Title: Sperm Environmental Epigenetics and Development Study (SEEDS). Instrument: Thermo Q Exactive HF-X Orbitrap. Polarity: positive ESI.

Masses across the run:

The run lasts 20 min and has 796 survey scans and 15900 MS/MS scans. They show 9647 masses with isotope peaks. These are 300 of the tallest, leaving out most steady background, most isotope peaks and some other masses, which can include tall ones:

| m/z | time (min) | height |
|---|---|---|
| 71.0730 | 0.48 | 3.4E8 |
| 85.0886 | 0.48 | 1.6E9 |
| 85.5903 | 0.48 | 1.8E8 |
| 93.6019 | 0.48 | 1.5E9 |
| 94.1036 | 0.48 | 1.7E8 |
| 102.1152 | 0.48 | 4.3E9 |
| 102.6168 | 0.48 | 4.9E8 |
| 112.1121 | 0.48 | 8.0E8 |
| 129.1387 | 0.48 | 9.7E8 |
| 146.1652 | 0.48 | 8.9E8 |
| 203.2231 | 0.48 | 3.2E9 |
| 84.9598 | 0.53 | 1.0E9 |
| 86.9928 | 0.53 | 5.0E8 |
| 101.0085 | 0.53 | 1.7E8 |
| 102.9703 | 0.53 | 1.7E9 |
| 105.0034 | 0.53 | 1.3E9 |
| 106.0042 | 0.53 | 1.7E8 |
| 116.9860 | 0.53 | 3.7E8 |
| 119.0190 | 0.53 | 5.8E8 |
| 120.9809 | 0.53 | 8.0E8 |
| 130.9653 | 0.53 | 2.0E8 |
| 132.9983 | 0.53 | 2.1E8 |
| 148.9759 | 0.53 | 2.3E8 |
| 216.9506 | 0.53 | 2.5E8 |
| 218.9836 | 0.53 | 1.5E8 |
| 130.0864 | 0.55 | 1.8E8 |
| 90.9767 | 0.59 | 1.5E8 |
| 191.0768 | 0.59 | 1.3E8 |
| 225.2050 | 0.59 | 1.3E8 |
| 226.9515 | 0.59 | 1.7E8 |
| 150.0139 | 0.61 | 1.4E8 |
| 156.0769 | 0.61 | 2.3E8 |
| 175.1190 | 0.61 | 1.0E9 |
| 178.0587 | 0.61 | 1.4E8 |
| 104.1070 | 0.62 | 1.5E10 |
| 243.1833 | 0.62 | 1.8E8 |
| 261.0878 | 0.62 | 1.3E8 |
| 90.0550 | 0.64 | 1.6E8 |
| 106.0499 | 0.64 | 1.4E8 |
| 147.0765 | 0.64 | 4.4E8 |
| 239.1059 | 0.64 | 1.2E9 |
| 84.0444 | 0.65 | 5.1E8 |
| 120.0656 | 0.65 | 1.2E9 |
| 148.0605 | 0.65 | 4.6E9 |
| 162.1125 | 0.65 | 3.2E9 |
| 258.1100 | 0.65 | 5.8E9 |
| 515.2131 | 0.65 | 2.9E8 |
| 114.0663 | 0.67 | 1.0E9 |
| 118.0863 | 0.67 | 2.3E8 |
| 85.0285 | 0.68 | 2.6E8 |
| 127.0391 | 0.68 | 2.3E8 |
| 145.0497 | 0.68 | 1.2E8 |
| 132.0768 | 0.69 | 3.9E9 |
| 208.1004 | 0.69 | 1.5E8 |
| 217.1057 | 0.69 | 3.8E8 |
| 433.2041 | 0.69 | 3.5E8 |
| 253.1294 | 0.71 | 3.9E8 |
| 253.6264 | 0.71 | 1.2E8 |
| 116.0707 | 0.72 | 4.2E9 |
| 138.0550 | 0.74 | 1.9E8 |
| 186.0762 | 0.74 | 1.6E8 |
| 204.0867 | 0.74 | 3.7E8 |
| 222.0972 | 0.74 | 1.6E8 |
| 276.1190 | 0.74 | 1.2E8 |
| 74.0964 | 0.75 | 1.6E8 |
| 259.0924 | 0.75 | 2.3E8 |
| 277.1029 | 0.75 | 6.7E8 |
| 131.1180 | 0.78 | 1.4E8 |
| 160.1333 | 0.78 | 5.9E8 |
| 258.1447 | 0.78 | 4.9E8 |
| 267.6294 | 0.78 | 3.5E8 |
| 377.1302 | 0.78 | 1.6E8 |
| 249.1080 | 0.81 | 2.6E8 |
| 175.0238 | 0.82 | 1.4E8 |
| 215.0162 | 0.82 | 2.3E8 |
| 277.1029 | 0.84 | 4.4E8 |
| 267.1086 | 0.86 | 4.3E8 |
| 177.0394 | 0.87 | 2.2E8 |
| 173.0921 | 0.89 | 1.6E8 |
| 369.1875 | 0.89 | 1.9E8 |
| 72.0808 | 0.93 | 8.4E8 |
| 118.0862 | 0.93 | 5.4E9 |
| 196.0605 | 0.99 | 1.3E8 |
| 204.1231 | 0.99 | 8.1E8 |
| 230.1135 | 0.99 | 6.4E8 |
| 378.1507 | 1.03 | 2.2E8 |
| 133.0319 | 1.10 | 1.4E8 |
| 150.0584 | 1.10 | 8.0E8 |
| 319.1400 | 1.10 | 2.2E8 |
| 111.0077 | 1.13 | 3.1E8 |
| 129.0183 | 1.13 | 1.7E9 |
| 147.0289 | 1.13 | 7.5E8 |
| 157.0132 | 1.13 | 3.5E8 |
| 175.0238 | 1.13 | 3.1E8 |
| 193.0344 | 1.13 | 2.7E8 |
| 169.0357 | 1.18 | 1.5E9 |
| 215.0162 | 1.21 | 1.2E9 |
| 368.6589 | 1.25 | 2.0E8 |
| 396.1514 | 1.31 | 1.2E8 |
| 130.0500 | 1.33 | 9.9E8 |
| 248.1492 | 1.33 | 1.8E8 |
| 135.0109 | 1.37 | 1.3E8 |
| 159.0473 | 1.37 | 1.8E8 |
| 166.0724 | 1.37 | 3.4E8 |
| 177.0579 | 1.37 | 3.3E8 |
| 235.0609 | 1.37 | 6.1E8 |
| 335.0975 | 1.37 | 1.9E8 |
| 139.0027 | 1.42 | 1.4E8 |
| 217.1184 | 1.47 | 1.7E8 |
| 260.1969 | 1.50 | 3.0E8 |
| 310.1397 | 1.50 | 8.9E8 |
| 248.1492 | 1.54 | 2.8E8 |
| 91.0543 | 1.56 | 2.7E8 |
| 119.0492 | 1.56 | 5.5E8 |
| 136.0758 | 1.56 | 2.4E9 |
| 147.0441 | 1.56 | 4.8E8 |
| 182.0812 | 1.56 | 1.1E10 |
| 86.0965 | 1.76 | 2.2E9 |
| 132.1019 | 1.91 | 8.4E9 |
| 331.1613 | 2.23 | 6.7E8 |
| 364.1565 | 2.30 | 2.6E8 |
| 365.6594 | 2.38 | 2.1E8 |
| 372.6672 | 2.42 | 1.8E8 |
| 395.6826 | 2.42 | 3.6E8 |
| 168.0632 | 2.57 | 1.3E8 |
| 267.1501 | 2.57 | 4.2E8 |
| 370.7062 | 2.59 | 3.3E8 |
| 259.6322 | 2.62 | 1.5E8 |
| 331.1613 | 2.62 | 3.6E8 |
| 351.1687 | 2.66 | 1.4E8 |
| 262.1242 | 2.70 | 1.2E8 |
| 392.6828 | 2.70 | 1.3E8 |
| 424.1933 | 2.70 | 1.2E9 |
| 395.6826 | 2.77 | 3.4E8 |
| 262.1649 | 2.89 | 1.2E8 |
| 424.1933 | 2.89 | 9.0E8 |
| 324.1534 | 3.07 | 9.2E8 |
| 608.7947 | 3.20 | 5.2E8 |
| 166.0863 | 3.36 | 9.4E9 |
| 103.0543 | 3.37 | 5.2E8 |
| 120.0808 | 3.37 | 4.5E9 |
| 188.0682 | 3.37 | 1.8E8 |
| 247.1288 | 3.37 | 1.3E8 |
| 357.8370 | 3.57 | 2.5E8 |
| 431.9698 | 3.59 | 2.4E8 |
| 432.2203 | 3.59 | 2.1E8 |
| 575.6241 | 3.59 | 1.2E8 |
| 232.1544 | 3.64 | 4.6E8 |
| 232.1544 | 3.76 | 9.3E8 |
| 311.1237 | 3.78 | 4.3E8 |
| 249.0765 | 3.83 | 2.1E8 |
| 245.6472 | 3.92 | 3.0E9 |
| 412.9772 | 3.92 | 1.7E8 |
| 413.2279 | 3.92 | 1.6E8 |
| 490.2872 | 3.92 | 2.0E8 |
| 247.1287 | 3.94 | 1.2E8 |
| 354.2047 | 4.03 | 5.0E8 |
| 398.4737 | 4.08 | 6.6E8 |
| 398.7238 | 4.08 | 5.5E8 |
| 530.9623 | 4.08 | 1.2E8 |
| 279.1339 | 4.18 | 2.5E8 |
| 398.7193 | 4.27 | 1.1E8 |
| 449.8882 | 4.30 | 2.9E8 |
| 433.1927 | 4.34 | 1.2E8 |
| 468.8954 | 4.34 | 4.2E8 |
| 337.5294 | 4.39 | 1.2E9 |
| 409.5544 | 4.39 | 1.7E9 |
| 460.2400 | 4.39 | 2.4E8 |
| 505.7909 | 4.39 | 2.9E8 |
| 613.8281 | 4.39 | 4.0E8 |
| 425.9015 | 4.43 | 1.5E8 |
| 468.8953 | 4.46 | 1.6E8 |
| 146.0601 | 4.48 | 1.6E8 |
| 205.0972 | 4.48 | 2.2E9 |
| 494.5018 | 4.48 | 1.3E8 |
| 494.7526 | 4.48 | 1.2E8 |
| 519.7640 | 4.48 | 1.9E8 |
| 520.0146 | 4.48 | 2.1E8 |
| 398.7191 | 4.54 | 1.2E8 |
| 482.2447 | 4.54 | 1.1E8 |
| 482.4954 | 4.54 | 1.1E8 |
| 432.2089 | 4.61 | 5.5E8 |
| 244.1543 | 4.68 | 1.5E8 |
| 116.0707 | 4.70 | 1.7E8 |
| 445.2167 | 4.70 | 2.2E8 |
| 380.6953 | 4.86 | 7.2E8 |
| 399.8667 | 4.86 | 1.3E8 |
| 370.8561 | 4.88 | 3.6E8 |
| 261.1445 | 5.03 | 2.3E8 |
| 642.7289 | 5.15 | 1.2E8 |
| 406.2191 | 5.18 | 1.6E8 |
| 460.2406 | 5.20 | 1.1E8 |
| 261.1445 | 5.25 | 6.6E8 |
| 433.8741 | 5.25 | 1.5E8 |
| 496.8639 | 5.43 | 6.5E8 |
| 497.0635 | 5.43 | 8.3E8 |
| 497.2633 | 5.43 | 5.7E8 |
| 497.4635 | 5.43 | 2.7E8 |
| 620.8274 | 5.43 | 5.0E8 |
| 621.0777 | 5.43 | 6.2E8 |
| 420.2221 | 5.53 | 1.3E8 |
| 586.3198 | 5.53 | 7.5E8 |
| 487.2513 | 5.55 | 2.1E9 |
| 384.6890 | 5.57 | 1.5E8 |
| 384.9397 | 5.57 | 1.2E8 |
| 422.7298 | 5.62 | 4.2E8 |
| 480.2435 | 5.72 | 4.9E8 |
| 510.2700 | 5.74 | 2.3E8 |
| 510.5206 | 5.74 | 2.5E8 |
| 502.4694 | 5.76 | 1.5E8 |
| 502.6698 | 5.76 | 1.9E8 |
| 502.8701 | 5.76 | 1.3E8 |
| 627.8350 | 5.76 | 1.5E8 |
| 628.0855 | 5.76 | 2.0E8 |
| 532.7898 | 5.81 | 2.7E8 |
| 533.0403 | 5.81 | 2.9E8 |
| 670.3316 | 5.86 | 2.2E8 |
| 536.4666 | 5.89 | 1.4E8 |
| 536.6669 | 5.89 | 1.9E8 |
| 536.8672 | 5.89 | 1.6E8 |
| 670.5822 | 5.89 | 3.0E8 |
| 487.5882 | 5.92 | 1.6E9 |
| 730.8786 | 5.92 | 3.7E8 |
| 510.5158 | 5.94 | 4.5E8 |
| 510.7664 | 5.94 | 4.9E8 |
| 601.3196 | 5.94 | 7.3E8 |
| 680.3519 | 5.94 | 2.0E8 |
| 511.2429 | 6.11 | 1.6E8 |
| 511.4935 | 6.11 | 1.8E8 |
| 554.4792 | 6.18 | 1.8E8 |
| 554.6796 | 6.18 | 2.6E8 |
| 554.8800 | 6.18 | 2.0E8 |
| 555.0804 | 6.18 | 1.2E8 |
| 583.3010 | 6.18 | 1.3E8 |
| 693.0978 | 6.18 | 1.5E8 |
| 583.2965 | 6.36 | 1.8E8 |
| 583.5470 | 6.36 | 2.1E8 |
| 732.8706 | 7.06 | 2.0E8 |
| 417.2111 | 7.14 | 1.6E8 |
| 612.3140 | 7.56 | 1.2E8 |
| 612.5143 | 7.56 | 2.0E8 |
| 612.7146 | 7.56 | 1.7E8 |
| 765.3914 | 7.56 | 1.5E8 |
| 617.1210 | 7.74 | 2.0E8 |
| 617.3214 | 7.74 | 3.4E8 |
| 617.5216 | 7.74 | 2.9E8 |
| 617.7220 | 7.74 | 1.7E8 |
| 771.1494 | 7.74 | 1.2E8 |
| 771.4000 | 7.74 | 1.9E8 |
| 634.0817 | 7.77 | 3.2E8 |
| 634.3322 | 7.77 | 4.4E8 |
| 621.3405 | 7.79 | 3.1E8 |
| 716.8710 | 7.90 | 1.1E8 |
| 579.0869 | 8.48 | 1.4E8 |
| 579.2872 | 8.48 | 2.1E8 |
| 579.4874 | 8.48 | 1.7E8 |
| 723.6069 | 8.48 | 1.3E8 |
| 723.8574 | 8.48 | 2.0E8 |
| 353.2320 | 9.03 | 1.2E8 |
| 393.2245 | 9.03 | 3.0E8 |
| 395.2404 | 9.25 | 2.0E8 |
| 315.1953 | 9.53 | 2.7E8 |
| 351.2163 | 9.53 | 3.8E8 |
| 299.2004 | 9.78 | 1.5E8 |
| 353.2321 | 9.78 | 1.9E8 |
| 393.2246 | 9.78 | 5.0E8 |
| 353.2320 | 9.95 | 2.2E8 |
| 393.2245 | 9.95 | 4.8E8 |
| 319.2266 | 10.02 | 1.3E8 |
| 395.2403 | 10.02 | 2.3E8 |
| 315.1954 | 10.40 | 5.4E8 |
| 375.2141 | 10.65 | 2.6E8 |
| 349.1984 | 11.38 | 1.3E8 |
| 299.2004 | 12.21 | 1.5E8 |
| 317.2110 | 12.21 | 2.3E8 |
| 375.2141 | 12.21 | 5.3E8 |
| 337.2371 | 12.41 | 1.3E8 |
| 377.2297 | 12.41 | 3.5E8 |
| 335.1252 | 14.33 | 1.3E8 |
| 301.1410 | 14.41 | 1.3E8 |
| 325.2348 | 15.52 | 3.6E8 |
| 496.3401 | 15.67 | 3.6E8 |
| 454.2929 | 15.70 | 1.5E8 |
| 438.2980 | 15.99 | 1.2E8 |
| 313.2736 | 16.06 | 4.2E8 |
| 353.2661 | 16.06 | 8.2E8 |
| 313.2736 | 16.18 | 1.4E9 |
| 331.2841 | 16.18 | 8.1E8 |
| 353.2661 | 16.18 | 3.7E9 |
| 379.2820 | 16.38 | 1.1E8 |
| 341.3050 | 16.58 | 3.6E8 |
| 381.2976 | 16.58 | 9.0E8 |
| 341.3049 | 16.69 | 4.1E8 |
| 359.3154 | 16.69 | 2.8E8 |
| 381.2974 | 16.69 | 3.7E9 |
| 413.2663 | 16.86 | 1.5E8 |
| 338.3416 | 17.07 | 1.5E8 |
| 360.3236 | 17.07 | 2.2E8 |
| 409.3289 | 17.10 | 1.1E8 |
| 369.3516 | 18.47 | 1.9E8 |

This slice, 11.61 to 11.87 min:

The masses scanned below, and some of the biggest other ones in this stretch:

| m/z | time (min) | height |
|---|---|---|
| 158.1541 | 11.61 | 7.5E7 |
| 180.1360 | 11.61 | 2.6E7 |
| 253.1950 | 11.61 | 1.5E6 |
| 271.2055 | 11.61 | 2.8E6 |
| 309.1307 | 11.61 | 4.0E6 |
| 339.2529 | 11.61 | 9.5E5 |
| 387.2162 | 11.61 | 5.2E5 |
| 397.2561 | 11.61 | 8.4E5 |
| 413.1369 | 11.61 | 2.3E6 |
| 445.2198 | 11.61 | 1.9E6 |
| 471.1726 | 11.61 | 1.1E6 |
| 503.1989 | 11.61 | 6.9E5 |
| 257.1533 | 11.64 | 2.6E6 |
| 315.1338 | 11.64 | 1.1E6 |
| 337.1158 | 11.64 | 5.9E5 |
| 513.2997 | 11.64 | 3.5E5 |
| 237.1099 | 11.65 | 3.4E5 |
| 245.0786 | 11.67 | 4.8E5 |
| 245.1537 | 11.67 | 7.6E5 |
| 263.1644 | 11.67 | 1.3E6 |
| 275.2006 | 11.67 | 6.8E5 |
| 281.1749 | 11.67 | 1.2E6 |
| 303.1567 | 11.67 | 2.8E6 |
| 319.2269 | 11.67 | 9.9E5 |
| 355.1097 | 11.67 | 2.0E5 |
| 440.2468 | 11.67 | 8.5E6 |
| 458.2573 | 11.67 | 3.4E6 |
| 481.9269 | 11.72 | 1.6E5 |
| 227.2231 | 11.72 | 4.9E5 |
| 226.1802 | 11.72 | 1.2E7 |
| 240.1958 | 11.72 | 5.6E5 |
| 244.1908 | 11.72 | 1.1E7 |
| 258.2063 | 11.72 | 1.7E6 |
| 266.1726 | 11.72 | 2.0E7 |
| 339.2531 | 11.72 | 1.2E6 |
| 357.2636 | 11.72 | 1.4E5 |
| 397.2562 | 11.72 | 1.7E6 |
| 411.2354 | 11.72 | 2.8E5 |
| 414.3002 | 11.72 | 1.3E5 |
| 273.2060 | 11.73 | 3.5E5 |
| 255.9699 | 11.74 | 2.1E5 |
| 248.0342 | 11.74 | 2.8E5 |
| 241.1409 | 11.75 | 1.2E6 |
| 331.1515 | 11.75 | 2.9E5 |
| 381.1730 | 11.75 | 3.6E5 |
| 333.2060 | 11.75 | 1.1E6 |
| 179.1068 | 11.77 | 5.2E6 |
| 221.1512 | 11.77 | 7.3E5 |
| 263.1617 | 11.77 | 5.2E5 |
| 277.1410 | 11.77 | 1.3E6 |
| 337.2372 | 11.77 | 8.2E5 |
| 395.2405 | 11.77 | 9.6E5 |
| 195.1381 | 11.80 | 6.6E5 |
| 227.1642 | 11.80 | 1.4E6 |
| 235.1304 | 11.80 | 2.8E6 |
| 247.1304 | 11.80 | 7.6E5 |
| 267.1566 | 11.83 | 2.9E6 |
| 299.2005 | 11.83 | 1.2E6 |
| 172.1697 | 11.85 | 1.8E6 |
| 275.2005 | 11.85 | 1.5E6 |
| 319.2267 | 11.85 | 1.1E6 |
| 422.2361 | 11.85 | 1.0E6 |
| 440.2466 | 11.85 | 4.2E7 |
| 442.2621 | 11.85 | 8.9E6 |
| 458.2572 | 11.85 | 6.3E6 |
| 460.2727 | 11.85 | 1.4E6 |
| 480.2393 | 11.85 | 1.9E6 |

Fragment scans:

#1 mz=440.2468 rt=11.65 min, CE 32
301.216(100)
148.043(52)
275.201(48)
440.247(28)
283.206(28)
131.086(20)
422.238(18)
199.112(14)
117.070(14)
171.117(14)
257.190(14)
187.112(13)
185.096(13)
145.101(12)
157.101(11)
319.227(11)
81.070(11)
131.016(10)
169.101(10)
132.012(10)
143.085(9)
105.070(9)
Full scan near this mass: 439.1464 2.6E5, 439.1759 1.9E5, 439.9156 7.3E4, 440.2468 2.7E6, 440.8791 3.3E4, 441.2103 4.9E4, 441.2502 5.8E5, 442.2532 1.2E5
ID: Ion formula C23H38NO5S+; adduct and structure open.
Fragment ions:
m/z 81.070 C6H9+
m/z 105.070 C8H9+
m/z 117.070 C9H9+
m/z 131.016 C5H7O2S+
m/z 131.086 C10H11+
m/z 132.012 C4H6NO2S+
m/z 143.085 C11H11+
m/z 145.101 C11H13+
m/z 148.043 C5H10NO2S+
m/z 157.101 C12H13+
m/z 169.101 C13H13+
m/z 171.117 C13H15+
m/z 185.096 C13H13O+
m/z 187.112 C13H15O+
m/z 199.112 C14H15O+
m/z 257.190 C18H25O+
m/z 275.201 C18H27O2+
m/z 283.206 C20H27O+
m/z 301.216 C20H29O2+
m/z 319.227 C20H31O3+
m/z 440.247 C23H38NO5S+ (precursor)

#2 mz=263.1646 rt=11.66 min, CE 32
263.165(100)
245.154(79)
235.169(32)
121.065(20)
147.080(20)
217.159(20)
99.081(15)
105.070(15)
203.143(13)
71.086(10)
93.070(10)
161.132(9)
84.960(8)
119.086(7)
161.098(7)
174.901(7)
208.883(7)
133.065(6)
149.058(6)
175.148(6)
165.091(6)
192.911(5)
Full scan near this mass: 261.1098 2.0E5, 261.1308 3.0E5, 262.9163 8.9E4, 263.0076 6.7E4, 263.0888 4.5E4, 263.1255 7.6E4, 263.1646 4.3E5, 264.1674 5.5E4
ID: Ion formula C16H23O3+; adduct and structure open.
Fragment ions:
m/z 71.086 C5H11+
m/z 93.070 C7H9+
m/z 99.081 C6H11O+
m/z 105.070 C8H9+
m/z 119.086 C9H11+
m/z 121.065 C8H9O+
m/z 133.065 C9H9O+
m/z 147.080 C10H11O+
m/z 161.132 C12H17+
m/z 165.091 C10H13O2+ (C6H10O lost)
m/z 175.148 C13H19+ (C3H4O3 lost)
m/z 203.143 C14H19O+ (C2H4O2 lost)
m/z 217.159 C15H21O+ (CH2O2 lost)
m/z 235.169 C15H23O2+ (CO lost)
m/z 245.154 C16H21O2+ (H2O lost)
m/z 263.165 C16H23O3+ (precursor)

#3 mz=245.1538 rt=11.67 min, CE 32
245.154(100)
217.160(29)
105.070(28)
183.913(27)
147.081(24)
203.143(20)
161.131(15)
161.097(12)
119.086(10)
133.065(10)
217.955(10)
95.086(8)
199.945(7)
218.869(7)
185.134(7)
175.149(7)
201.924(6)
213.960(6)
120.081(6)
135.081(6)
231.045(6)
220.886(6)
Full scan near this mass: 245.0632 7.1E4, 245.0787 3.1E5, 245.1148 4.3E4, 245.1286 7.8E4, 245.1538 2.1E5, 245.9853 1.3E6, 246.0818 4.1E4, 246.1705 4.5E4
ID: Mass differences fit CO to 217.160, C2H2O to 203.143. Fragments with one fitting formula: 135.081 C9H11O+, 119.086 C9H11+, 105.070 C8H9+, 95.086 C7H11+. Formula: undetermined. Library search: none. The spectrum may be mixed.

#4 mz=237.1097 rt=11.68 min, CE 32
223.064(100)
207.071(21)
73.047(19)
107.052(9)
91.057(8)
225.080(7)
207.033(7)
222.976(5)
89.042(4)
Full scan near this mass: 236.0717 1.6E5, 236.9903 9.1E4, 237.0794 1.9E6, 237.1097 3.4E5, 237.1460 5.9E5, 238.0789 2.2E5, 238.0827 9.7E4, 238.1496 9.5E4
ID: Likely siloxane background ion. The spectrum may be mixed.

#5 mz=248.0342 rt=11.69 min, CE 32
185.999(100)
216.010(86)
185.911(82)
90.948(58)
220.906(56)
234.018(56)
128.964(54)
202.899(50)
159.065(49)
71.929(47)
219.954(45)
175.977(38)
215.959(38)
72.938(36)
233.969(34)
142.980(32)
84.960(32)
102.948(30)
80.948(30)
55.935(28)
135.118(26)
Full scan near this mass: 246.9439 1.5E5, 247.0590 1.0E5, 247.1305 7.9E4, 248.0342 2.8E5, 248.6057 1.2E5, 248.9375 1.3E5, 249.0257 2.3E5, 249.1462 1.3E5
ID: Likely inorganic or metal-containing ion.

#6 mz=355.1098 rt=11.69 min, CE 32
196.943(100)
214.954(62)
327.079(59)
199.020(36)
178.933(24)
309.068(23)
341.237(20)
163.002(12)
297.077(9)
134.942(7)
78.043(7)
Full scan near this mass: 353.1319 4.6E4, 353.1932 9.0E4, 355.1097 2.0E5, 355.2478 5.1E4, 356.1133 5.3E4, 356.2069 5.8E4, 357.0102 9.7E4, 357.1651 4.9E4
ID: Mass differences fit C2H4 to 327.079, C2H6O to 309.068. Formula: undetermined. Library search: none.

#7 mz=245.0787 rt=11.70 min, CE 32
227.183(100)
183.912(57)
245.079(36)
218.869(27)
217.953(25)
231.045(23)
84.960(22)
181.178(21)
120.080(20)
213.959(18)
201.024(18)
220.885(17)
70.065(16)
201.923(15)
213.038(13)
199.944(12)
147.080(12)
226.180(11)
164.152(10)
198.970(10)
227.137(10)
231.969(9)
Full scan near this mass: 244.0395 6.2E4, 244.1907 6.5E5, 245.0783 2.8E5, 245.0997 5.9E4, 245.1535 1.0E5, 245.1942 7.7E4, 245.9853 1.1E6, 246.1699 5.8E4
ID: Fragments with one fitting formula: 70.065 C4H8N+. Formula: undetermined. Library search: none. The spectrum may be mixed.

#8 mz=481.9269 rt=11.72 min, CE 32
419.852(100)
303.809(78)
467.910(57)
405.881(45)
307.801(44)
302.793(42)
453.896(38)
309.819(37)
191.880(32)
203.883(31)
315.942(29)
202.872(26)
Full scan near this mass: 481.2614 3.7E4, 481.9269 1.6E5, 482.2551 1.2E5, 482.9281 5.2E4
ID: Likely inorganic or metal-containing ion. The spectrum may be mixed.

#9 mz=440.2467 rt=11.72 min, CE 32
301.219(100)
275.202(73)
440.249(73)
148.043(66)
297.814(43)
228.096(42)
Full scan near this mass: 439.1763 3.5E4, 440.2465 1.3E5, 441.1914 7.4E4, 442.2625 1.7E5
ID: Ion formula probably C23H38NO5S+.
Fragment ions:
m/z 148.043 C5H10NO2S+
m/z 301.219 C17H33O2S+
m/z 440.249 C23H38NO5S+ (precursor)

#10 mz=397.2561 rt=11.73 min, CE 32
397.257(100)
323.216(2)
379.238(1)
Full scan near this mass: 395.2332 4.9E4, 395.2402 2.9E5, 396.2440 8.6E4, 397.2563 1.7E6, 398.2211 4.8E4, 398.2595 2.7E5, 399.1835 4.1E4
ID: Ion formula probably C20H38NaO6+. This ion alone may not settle the call.

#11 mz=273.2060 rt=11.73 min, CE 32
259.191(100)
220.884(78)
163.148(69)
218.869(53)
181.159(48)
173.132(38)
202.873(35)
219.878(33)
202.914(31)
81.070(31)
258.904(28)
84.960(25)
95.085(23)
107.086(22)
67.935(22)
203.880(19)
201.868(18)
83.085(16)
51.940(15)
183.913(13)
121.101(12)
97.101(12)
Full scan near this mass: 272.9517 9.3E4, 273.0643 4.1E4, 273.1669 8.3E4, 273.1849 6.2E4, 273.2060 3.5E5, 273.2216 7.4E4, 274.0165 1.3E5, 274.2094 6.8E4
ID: Likely formula C15H28O4 ([M+H]+, ion C15H29O4+). The spectrum may be mixed.

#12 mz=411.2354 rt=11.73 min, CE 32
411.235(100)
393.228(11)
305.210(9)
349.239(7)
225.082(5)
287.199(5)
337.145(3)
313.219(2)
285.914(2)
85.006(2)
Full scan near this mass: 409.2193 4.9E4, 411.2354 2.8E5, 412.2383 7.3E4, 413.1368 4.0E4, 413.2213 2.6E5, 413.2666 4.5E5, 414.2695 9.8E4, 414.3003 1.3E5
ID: Ion formula probably C20H36NaO7+. This ion alone may not settle the call.

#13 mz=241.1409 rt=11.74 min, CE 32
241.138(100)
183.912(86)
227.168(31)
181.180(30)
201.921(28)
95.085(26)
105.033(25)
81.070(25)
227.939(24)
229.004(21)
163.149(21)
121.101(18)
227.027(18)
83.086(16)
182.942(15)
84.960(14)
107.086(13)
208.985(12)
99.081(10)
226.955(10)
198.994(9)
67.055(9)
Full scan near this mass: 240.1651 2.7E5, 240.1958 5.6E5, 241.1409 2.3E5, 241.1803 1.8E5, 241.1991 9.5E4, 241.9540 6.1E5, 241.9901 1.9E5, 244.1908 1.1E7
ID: Fragments with one fitting formula: 83.086 C6H11+. Formula: undetermined. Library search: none. The spectrum may be mixed.

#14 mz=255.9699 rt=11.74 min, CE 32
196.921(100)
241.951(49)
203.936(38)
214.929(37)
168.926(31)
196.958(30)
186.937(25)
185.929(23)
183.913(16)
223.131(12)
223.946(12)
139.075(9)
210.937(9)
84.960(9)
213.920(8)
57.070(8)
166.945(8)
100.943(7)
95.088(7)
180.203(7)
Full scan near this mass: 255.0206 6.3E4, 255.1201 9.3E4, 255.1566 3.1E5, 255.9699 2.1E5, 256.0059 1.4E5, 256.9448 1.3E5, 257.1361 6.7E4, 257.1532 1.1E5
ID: Likely inorganic or metal-containing ion. The spectrum may be mixed.

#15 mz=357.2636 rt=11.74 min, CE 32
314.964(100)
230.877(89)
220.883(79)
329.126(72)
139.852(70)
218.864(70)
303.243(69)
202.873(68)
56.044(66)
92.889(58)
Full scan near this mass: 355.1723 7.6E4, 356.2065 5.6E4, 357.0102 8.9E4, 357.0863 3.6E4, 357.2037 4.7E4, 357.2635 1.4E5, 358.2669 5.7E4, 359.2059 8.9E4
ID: Ion formula probably C20H37O5+. This ion alone may not settle the call. The spectrum may be mixed.

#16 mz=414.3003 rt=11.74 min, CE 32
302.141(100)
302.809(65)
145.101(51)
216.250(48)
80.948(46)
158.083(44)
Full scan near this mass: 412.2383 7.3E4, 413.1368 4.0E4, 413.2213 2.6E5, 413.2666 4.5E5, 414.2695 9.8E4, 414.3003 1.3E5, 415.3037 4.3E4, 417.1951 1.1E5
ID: Ion formula C26H40NO3+; adduct and structure open. A better scan would help confirm this.

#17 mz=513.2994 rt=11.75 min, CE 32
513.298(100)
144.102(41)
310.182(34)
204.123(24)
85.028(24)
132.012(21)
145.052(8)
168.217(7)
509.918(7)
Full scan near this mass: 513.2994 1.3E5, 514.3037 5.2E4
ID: Fragments with one fitting formula: 144.102 C7H14NO2+, 85.028 C4H5O2+. Formula: undetermined. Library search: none.

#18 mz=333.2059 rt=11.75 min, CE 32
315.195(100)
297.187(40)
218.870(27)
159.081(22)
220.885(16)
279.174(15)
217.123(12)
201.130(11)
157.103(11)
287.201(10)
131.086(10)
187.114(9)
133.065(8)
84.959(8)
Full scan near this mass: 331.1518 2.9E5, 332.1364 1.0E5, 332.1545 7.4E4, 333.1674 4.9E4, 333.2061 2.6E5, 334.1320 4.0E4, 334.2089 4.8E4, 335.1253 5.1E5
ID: Ion formula C20H29O4+; adduct and structure open. A better scan would help confirm this.
Fragment ions:
m/z 131.086 C10H11+
m/z 133.065 C9H9O+
m/z 159.081 C11H11O+
m/z 217.123 C14H17O2+
m/z 279.174 C20H23O+ (3 H2O lost)
m/z 287.201 C19H27O2+ (CH2O2 lost)
m/z 315.195 C20H27O3+ (H2O lost)

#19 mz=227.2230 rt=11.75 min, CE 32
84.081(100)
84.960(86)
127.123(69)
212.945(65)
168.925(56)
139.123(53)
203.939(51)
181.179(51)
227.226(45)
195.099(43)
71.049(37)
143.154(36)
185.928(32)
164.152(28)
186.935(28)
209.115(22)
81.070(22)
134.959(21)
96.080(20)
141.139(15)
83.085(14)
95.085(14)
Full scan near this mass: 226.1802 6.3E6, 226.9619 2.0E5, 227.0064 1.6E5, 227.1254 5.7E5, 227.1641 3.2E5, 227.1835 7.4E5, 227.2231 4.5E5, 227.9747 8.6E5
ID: Ion formula probably C12H27N4+. This spectrum alone may not be enough to confirm it. The spectrum may be mixed.

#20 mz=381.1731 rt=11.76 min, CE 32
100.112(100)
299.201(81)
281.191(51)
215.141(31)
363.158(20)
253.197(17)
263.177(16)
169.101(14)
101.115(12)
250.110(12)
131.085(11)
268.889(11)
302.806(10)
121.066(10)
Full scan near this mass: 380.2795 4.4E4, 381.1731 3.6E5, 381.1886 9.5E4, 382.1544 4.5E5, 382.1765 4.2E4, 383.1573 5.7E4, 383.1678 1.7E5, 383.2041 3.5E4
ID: Fragments with one fitting formula: 169.101 C13H13+, 131.085 C10H11+, 100.112 C6H14N+. Formula: undetermined. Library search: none.

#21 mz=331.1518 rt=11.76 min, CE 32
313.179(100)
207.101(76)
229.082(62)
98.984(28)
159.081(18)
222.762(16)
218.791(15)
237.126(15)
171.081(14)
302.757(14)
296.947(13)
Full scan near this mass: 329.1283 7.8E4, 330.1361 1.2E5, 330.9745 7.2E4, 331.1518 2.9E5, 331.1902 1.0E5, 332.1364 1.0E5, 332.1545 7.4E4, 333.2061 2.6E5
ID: Ion formula C17H24NaO5+; adduct and structure open. This ion alone may not settle the call.

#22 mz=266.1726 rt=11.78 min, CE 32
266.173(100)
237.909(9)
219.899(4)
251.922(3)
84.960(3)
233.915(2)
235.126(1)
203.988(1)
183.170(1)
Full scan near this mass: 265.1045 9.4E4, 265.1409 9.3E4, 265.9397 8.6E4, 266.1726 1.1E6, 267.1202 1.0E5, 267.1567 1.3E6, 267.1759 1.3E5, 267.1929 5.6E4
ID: Ion formula C13H25NNaO3+; adduct and structure open. This ion alone may not settle the call.

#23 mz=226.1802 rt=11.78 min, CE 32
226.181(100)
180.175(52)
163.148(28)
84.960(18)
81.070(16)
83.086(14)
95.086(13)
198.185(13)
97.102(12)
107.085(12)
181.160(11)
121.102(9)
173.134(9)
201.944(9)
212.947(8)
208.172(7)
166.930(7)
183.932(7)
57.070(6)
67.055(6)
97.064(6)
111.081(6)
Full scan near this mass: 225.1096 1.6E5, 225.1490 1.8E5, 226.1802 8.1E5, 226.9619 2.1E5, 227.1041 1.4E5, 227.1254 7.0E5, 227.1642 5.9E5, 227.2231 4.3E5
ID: Ion formula C13H24NO2+; adduct and structure open. Possibly formed in the source.
Fragment ions:
m/z 57.070 C4H9+
m/z 67.055 C5H7+
m/z 81.070 C6H9+
m/z 83.086 C6H11+
m/z 95.086 C7H11+
m/z 97.064 C6H9O+
m/z 97.102 C7H13+
m/z 107.085 C8H11+
m/z 111.081 C7H11O+
m/z 121.102 C9H13+
m/z 163.148 C12H19+ (CH5NO2 lost)
m/z 180.175 C12H22N+ (CH2O2 lost)
m/z 198.185 C12H24NO+ (CO lost)
m/z 226.181 C13H24NO2+ (precursor)

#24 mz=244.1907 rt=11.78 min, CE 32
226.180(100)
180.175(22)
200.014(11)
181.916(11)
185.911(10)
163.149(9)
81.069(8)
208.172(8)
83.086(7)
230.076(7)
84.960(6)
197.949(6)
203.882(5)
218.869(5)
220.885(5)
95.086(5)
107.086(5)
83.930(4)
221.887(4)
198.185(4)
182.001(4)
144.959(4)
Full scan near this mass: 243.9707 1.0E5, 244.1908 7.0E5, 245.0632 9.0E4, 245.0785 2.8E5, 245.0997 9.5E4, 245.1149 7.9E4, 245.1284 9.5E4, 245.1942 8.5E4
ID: Likely N-Undecanoylglycine, CCCCCCCCCCC(=O)NCC(=O)O or a close isomer (C13H25NO3, [M+H]+). Class: Carboxylic acids and derivatives.
Fragment ions:
m/z 81.069 C6H9+
m/z 83.086 C6H11+
m/z 95.086 C7H11+
m/z 107.086 C8H11+
m/z 180.175 C12H22N+ (CH2O2 + H2O lost)
m/z 198.185 C12H24NO+ (CH2O2 lost)
m/z 226.180 C13H24NO2+ (H2O lost)

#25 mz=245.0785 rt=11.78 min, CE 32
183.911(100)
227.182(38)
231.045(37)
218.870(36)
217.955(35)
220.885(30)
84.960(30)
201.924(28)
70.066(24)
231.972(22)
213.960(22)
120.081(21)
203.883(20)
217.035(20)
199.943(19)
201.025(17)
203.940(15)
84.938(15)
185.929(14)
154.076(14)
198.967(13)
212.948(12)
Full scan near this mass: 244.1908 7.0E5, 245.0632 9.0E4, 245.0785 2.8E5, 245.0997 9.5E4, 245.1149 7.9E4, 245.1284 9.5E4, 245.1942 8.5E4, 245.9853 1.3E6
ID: Fragments with one fitting formula: 70.066 C4H8N+. Formula: undetermined. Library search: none. The spectrum may be mixed.

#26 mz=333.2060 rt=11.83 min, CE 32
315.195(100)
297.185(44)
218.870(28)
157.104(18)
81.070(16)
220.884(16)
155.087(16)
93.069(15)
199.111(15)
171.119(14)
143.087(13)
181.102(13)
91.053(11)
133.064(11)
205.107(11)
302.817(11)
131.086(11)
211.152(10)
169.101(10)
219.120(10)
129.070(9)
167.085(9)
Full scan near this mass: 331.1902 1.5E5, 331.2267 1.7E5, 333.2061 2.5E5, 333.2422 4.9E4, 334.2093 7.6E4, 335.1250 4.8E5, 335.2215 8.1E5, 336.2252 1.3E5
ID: Ion formula C20H29O4+; adduct and structure open.
Fragment ions:
m/z 81.070 C6H9+
m/z 93.069 C7H9+
m/z 129.070 C10H9+
m/z 131.086 C10H11+
m/z 133.064 C9H9O+
m/z 155.087 C12H11+
m/z 167.085 C13H11+
m/z 169.101 C13H13+
m/z 181.102 C14H13+
m/z 199.111 C14H15O+
m/z 297.185 C20H25O2+ (2 H2O lost)
m/z 315.195 C20H27O3+ (H2O lost)

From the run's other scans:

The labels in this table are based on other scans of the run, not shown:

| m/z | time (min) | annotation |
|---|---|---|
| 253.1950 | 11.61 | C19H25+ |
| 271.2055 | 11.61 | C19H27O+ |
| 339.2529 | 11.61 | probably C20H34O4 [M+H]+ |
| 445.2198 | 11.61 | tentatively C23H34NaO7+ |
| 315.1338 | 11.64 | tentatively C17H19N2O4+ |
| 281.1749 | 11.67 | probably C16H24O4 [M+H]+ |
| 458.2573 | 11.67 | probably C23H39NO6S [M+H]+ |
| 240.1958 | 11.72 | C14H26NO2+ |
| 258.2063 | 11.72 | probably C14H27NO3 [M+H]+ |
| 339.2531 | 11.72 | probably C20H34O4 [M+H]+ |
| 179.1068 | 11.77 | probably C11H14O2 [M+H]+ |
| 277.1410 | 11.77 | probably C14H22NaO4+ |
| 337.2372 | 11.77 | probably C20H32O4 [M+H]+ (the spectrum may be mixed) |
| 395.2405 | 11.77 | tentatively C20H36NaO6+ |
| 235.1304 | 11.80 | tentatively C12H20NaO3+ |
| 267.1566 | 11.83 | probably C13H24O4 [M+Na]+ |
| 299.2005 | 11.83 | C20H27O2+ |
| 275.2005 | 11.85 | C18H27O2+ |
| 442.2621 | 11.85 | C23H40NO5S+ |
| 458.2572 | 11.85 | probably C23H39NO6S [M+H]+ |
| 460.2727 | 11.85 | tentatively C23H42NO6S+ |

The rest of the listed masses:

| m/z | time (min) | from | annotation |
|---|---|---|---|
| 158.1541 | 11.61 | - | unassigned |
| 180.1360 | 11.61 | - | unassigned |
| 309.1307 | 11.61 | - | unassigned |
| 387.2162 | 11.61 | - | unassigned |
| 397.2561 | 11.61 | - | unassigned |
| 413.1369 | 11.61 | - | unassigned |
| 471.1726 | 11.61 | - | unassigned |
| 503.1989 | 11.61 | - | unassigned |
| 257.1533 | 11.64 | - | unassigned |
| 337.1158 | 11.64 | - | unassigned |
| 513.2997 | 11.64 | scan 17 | unassigned |
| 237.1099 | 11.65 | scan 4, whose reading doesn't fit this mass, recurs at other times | unassigned (perhaps background, or a peak's tail) |
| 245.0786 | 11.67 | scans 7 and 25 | unassigned |
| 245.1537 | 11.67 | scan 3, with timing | probably [M+H-2H2O]+ of the molecule that gives 281.1749 (C16H24O4) |
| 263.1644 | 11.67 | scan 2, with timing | probably [M+H-H2O]+ of the molecule that gives 281.1749 (C16H24O4) |
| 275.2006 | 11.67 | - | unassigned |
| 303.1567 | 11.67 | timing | probably [M+Na]+ of the molecule that gives 281.1749 (C16H24O4) |
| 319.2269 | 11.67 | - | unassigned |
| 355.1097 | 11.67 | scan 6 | unassigned |
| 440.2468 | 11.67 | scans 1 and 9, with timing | probably [M+H-H2O]+ of the molecule that gives 458.2573 (C23H39NO6S) |
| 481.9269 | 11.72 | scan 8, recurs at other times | probably an inorganic or metal-containing ion (perhaps background, or a peak's tail) |
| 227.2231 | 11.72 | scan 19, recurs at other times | tentatively C12H27N4+ (the spectrum may be mixed) (perhaps background, or a peak's tail) |
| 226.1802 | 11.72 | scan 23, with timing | probably [M+H-H2O]+ of the molecule that gives 244.1908 (likely N-Undecanoylglycine or an isomer) |
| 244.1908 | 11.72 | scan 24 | likely N-Undecanoylglycine or an isomer, C13H25NO3 [M+H]+ |
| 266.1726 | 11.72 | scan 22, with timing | probably [M+Na]+ of the molecule that gives 244.1908 (likely N-Undecanoylglycine or an isomer) |
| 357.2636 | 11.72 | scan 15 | tentatively C20H37O5+ (the spectrum may be mixed) |
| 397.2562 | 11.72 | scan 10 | tentatively C20H38NaO6+ |
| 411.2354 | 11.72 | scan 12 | tentatively C20H36NaO7+ |
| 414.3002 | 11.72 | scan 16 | probably C26H40NO3+ |
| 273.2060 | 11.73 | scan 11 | probably C15H28O4 [M+H]+ (the spectrum may be mixed) |
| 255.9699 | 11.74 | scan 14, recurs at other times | probably an inorganic or metal-containing ion (perhaps background, or a peak's tail) |
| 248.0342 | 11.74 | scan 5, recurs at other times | probably an inorganic or metal-containing ion (perhaps background, or a peak's tail) |
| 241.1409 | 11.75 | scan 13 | unassigned |
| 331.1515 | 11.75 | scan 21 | probably C17H24NaO5+ |
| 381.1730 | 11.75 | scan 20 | unassigned |
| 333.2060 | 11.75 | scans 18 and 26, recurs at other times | probably C20H29O4+ (perhaps background, or a peak's tail) |
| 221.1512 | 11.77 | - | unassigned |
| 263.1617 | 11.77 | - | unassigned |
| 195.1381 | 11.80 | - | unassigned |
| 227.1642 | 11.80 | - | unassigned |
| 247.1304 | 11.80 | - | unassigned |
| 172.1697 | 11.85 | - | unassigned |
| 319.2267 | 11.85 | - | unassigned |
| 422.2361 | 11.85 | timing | probably [M+H-2H2O]+ of the molecule that gives 458.2572 (C23H39NO6S) |
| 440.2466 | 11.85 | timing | probably [M+H-H2O]+ of the molecule that gives 458.2572 (C23H39NO6S) |
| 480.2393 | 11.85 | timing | probably [M+Na]+ of the molecule that gives 458.2572 (C23H39NO6S) |

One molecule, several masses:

- At 11.67 min, 2 masses probably come from one molecule, C23H39NO6S: 458.2573 [M+H]+ and 440.2468 [M+H-H2O]+.
- At 11.67 min, 4 masses probably come from one molecule, C16H24O4: 281.1749 [M+H]+, 303.1567 [M+Na]+, 263.1644 [M+H-H2O]+ and 245.1537 [M+H-2H2O]+.
- At 11.72 min, 3 masses probably come from one molecule, likely N-Undecanoylglycine or an isomer (C13H25NO3): 244.1908 [M+H]+, 266.1726 [M+Na]+ and 226.1802 [M+H-H2O]+.
- At 11.85 min, 4 masses probably come from one molecule, C23H39NO6S: 458.2572 [M+H]+, 480.2393 [M+Na]+, 440.2466 [M+H-H2O]+ and 422.2361 [M+H-2H2O]+.